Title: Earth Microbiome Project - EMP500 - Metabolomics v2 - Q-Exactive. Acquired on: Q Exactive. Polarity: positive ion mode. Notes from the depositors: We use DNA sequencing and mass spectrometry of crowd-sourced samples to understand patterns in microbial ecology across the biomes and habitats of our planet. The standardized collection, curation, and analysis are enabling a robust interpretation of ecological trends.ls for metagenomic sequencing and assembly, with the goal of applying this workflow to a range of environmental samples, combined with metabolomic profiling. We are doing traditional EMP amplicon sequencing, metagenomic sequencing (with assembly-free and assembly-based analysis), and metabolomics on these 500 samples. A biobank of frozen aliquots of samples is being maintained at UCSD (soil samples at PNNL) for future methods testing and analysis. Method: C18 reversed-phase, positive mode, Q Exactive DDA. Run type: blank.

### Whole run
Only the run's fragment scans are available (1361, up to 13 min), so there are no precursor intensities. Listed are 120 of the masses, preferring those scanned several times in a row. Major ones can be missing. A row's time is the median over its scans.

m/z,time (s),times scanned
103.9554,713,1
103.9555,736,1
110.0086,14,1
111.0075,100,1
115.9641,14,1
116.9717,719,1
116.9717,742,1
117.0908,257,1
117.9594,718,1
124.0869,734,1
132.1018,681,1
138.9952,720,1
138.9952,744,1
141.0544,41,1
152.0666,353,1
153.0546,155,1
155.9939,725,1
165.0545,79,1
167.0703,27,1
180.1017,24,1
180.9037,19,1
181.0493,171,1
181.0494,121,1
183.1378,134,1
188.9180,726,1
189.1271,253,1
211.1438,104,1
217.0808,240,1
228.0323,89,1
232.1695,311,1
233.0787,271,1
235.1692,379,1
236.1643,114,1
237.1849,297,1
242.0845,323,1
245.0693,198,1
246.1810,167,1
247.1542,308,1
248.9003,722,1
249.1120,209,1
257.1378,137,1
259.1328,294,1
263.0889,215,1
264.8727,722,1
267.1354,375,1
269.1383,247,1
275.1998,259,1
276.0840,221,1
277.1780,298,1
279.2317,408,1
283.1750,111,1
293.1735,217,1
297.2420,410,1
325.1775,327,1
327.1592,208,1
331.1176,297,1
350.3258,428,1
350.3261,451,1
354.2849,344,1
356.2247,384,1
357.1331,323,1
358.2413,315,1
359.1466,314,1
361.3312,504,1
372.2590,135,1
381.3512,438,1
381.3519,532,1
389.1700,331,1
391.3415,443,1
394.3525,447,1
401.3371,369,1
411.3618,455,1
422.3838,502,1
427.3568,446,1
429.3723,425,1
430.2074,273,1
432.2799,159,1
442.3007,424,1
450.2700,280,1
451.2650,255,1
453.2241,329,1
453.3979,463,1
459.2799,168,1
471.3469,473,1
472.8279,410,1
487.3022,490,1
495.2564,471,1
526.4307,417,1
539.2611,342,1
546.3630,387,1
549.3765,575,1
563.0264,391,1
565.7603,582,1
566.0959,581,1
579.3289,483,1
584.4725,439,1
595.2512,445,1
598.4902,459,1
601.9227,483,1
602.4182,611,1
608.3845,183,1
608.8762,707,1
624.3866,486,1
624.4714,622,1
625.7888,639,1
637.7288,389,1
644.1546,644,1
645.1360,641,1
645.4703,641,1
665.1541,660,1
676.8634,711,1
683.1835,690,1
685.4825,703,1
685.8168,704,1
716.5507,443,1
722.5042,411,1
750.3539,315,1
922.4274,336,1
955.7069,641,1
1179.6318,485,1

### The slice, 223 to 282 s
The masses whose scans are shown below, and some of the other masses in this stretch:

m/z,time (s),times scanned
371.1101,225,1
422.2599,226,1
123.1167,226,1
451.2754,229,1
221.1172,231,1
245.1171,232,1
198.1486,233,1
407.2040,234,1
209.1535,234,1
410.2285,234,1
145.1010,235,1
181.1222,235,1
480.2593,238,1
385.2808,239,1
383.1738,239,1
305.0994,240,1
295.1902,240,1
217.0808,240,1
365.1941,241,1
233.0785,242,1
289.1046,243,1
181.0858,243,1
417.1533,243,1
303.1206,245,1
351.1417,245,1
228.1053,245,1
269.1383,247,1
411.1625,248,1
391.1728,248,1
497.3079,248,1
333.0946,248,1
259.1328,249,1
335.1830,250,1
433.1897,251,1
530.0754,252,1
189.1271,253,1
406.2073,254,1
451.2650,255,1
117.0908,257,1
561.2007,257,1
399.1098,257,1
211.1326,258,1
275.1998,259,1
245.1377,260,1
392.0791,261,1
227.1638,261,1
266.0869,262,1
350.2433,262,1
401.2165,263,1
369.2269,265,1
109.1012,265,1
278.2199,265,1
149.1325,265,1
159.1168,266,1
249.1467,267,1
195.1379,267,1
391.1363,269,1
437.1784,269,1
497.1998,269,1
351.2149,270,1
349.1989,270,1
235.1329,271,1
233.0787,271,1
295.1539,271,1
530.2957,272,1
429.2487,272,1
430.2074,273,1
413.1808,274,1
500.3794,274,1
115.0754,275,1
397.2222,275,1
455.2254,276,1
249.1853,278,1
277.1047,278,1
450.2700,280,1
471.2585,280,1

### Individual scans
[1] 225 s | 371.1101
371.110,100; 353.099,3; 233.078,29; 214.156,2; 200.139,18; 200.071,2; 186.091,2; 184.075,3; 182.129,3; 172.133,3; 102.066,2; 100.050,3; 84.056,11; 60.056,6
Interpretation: Mass differences fit H2O to 353.099. Best ion formula, uncertain: C18H20NaO7+. This scan alone may not settle the call. Confidence 0.74.

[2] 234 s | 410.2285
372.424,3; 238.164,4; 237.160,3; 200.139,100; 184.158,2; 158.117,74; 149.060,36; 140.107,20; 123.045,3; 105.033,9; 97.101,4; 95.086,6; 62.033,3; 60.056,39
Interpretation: Small ions: 158.117 C8H16NO2+, 140.107 C8H14NO+, 95.086 C7H11+. Formula candidates: C20H32N3O6+, score 0.75. Top candidate: [M+H]+ of C20H31N3O6. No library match.

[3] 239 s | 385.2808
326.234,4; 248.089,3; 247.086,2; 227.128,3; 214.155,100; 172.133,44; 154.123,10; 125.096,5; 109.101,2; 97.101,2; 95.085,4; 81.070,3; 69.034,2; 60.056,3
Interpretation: Small ions: 172.133 C9H18NO2+, 154.123 C9H16NO+. Formula candidates: C19H37N4O4+, score 0.44. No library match.

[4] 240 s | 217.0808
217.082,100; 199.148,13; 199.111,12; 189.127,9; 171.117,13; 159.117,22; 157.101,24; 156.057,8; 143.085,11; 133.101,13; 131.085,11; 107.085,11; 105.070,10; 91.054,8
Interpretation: Small ions: 157.101 C12H13+, 143.085 C11H11+, 131.085 C10H11+, 105.070 C8H9+, 91.054 C7H7+. No confident formula. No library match.

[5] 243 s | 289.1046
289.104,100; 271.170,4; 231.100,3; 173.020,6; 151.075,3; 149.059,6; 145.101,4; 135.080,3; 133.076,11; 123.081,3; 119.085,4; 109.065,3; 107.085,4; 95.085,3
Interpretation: Fragments: 173.020 C8H6NaO3+, 149.059 C9H9O2+, 145.101 C11H13+. C14H18NaO5+; most likely C14H18O5 as [M+Na]+. No structure assigned. Confidence 0.75.

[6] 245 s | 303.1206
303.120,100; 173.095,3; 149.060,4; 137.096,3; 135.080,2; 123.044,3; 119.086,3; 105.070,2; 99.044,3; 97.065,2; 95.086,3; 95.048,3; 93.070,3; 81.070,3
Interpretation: Fragment formulas: 173.095 C12H13O+, 149.060 C9H9O2+, 95.086 C7H11+. Best ion formula, uncertain: C15H20NaO5+. Confidence 0.86.

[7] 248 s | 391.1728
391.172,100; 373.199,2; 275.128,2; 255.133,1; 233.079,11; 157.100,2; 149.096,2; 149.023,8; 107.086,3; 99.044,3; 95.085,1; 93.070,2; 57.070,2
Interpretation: Small ions: 149.096 C10H13O+, 107.086 C8H11+, 99.044 C5H7O2+, 93.070 C7H9+, 57.070 C4H9+. Formula candidates: C19H28NaO7+, score 0.50. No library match.

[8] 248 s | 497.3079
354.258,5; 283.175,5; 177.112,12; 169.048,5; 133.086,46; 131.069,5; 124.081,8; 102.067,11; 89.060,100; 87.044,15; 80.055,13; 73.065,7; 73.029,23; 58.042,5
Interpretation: Small ions: 133.086 C6H13O3+, 89.060 C4H9O2+, 87.044 C4H7O2+, 73.065 C4H9O+, 73.029 C3H5O2+. Formula candidates: C25H46NaO8+, score 0.44. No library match.

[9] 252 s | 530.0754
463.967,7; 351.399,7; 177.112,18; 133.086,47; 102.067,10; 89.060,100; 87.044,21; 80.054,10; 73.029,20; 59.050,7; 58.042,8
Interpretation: Small ions: 133.086 C6H13O3+, 89.060 C4H9O2+, 87.044 C4H7O2+, 73.029 C3H5O2+. Formula candidates: C18H21NNaO16+, score 0.27; C20H20NO16+, score 0.09. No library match.

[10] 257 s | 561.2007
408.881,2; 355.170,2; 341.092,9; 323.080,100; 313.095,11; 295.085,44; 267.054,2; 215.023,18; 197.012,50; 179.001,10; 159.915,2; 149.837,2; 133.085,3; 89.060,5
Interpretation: Small ions: 89.060 C4H9O2+. Formula candidates: C26H33N4O8S+, score 0.10. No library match.

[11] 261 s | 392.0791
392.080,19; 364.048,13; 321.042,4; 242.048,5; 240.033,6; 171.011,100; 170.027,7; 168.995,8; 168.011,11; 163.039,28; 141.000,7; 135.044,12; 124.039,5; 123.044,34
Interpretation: Mass differences fit C2H4 to 364.048. Formula candidates: C18H18NO7S+, score 0.75. If C18H18NO7S+: peaks explained: 171.011 C7H7O3S+, 163.039 C9H7O3+, 123.044 C7H7O2+. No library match.

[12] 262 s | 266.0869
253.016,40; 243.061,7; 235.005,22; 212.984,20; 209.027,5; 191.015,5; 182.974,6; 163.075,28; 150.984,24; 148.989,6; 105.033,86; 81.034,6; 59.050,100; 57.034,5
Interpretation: Small ions: 59.050 C3H7O+, 57.034 C3H5O+. No confident formula. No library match.

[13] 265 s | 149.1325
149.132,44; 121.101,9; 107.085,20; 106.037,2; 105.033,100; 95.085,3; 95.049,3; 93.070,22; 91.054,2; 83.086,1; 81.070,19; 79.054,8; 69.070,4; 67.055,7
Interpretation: Mass differences fit C3H6 to 107.085, C4H8 to 93.070, C5H8 to 81.070. Fragment formulas: 107.085 C8H11+, 93.070 C7H9+. The ion is C11H17+.

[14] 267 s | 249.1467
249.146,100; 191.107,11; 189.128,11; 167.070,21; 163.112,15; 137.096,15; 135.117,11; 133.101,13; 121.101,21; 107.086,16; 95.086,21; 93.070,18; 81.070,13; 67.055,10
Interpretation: Small ions: 167.070 C9H11O3+, 121.101 C9H13+, 107.086 C8H11+, 95.086 C7H11+, 93.070 C7H9+. No confident formula. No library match.

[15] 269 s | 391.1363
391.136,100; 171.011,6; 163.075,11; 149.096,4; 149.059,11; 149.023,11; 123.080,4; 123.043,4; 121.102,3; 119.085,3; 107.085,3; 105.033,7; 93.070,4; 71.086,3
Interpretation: Formula candidates: C24H23O3S+, score 0.66; C18H24NaO8+, score 0.18; C15H28KO9+, score 0.12. If C24H23O3S+: fragment formulas: 163.075 C10H11O2+, 149.059 C9H9O2+. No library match.

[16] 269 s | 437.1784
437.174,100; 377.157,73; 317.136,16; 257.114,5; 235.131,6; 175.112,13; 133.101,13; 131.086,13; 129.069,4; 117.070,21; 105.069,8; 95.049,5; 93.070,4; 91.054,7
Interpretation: Mass differences fit C2H4O2 to 377.157. Small ions: 133.101 C10H13+, 131.086 C10H11+, 117.070 C9H9+, 105.069 C8H9+, 91.054 C7H7+. Formula candidates: C20H30NaO9+, score 0.27. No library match.

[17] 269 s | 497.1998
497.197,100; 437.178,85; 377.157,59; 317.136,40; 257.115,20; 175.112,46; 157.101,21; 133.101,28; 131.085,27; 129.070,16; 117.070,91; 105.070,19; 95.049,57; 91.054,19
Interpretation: Mass differences fit C2H4O2 to 437.178, C6H12O6 to 317.136. Fragments: 437.178 C20H30NaO9+, 377.157 C18H26NaO7+, 117.070 C9H9+, 95.049 C6H7O+. C22H34NaO11+; most likely C22H34O11 as [M+Na]+. No structure assigned. Confidence 0.81.

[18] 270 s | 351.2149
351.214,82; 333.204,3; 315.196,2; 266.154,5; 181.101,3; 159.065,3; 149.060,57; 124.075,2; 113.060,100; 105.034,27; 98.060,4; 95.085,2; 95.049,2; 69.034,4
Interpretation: Assigned ions: 149.060 C9H9O2+, 113.060 C6H9O2+. C18H32NaO5+; most likely C18H32O5 as [M+Na]+. No structure assigned. Confidence 0.87.

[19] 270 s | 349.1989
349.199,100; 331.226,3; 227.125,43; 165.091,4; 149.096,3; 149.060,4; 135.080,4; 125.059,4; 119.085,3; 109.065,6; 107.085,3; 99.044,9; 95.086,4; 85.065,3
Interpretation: Small ions: 135.080 C9H11O+, 125.059 C7H9O2+, 109.065 C7H9O+, 99.044 C5H7O2+, 95.086 C7H11+. Formula candidates: C18H30NaO5+, score 0.18. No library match.

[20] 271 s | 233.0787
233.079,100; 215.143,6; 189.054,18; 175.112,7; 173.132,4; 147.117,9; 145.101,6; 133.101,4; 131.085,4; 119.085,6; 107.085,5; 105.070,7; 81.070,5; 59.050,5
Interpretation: Assigned ions: 119.085 C9H11+, 107.085 C8H11+, 105.070 C8H9+, 59.050 C3H7O+. Best ion formula, uncertain: C11H14NaO4+. Confidence 0.59.

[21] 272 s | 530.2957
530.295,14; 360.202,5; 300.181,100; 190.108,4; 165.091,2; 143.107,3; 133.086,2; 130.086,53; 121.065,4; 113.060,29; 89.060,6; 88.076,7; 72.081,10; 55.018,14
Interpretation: Formula candidates: C26H44NO10+, score 0.89. If C26H44NO10+: assigned ions: 300.181 C15H26NO5+, 113.060 C6H9O2+, 89.060 C4H9O2+, 55.018 C3H3O+. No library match.

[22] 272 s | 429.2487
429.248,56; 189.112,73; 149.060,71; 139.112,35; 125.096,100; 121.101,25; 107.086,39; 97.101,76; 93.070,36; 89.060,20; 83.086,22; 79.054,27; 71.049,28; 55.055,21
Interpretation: Peaks explained: 189.112 C9H17O4+, 149.060 C9H9O2+, 125.096 C8H13O+, 97.101 C7H13+. C22H37O8+; most likely C22H36O8 as [M+H]+. No structure assigned. Confidence 0.78.

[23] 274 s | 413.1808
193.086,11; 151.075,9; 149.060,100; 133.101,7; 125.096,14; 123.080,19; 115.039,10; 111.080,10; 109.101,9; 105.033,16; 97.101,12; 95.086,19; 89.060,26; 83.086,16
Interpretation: C20H29O9+; most likely C20H28O9 as [M+H]+. No structure assigned. This scan alone may not settle the call. Confidence 0.77.

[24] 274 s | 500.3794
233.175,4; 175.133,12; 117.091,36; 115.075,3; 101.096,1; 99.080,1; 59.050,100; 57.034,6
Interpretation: Assigned ions: 175.133 C9H19O3+, 117.091 C6H13O2+, 59.050 C3H7O+, 57.034 C3H5O+. [M+NH4]+ of C24H50O9, probably PPG (8), CC(O)COC(C)COC(C)COC(C)COC(C)COC(C)COC(C)COC(C)CO. Confidence 0.72.
Possible structures for C24H50O9 [M+NH4]+ (probability):
  PPG (8), CC(O)COC(C)COC(C)COC(C)COC(C)COC(C)COC(C)COC(C)CO, p=0.72
  CC(O)COC(C)COC(C)COC(C)COCC(C)OCC(C)OCC(C)OCC(C)O, p=0.06
  none of these, p=0.22

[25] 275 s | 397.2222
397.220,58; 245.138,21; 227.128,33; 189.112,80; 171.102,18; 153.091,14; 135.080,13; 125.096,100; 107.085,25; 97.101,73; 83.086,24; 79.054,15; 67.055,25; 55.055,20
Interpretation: Best ion formula, uncertain: C21H33O7+. Another ion of the same compound would help confirm this. Confidence 0.89.

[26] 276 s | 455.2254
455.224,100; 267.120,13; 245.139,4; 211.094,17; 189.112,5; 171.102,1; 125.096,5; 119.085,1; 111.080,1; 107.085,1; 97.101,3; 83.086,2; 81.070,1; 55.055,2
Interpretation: Fragments: 267.120 C12H20NaO5+, 211.094 C9H16NaO4+, 125.096 C8H13O+. Best ion formula, uncertain: C21H36NaO9+.

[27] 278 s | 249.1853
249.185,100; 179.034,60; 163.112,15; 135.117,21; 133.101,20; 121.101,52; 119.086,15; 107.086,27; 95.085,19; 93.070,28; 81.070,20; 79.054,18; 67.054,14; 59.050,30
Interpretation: Peaks explained: 121.101 C9H13+, 107.086 C8H11+, 93.070 C7H9+, 59.050 C3H7O+. The ion is C16H25O2+. Confidence 1.00.

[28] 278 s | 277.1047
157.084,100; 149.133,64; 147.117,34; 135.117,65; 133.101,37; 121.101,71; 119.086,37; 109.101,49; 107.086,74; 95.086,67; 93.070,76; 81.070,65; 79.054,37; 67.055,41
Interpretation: Fragments: 157.084 C6H14NaO3+, 107.086 C8H11+, 93.070 C7H9+. C13H18NaO5+; most likely C13H18O5 as [M+Na]+. No structure assigned. Confidence 0.85.

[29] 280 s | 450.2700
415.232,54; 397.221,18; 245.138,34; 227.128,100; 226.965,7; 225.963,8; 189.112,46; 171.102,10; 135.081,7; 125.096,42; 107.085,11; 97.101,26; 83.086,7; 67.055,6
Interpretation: Mass differences fit H2O + NH3 to 415.232. Fragment formulas: 415.232 C21H35O8+, 227.128 C12H19O4+, 189.112 C9H17O4+, 125.096 C8H13O+. Best ion formula, uncertain: C21H40NO9+.

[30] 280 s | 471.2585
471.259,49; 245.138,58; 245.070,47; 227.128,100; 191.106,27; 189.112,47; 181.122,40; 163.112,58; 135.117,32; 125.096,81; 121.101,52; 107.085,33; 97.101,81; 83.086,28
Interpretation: Assigned ions: 245.138 C12H21O5+, 227.128 C12H19O4+, 163.112 C11H15O+, 125.096 C8H13O+, 121.101 C9H13+, 97.101 C7H13+. C24H39O9+; most likely C24H38O9 as [M+H]+. No structure assigned. Confidence 0.77.

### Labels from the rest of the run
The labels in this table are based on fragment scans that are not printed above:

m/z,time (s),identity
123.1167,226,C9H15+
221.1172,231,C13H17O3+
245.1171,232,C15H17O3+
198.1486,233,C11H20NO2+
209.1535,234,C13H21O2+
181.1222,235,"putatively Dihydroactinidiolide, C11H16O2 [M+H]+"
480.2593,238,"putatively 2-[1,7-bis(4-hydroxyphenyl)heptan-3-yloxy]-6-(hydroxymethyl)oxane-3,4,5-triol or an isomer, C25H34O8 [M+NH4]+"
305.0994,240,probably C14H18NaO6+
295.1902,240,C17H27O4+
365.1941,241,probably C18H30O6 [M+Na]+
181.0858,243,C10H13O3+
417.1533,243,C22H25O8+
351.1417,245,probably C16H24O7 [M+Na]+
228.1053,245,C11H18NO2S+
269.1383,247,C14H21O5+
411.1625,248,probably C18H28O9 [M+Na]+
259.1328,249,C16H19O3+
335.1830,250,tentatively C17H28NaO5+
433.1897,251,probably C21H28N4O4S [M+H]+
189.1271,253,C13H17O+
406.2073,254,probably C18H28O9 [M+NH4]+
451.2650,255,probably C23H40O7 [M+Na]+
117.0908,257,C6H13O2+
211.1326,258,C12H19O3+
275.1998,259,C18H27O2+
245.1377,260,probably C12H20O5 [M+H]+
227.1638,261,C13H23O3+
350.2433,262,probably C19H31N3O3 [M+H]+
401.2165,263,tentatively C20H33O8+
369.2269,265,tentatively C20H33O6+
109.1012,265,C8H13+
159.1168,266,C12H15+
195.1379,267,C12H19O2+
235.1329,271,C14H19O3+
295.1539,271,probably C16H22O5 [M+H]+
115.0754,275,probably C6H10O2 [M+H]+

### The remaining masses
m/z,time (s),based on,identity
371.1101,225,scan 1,tentatively C18H20NaO7+
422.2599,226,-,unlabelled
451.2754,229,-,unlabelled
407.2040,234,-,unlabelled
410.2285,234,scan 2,unlabelled
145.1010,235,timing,probably [M+H-2H2O]+ of the molecule that gives 181.1222 (putatively Dihydroactinidiolide)
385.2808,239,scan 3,unlabelled
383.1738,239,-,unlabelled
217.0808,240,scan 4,unlabelled
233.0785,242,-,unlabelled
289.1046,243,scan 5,probably C14H18O5 [M+Na]+
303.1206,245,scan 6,tentatively C15H20NaO5+
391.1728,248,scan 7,unlabelled
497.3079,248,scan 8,unlabelled
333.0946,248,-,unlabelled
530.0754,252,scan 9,unlabelled
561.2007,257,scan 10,unlabelled
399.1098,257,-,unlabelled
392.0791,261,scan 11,unlabelled
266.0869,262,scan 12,unlabelled
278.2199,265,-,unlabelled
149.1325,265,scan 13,probably C11H17+
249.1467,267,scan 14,unlabelled
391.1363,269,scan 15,unlabelled
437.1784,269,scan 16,unlabelled
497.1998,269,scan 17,probably C22H34O11 [M+Na]+
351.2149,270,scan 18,probably C18H32O5 [M+Na]+
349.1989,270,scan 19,unlabelled
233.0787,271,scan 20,tentatively C11H14NaO4+
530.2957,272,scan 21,unlabelled
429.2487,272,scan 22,probably C22H36O8 [M+H]+
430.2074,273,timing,probably [M+NH4]+ of the molecule that gives 413.1808 (C20H28O9)
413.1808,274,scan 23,probably C20H28O9 [M+H]+
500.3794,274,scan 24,"likely PPG (8), C24H50O9 [M+NH4]+, usually a lab contaminant"
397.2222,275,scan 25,tentatively C21H33O7+
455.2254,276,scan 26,tentatively C21H36NaO9+
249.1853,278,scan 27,C16H25O2+
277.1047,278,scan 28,probably C13H18O5 [M+Na]+
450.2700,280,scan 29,tentatively C21H40NO9+
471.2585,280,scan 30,probably C24H38O9 [M+H]+

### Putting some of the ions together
- At 235 s, 2 masses probably come from one molecule, putatively Dihydroactinidiolide (C11H16O2): 181.1222 [M+H]+ and 145.1010 [M+H-2H2O]+.
- At 274 s, 2 masses probably come from one molecule, C20H28O9: 413.1808 [M+H]+ and 430.2074 [M+NH4]+.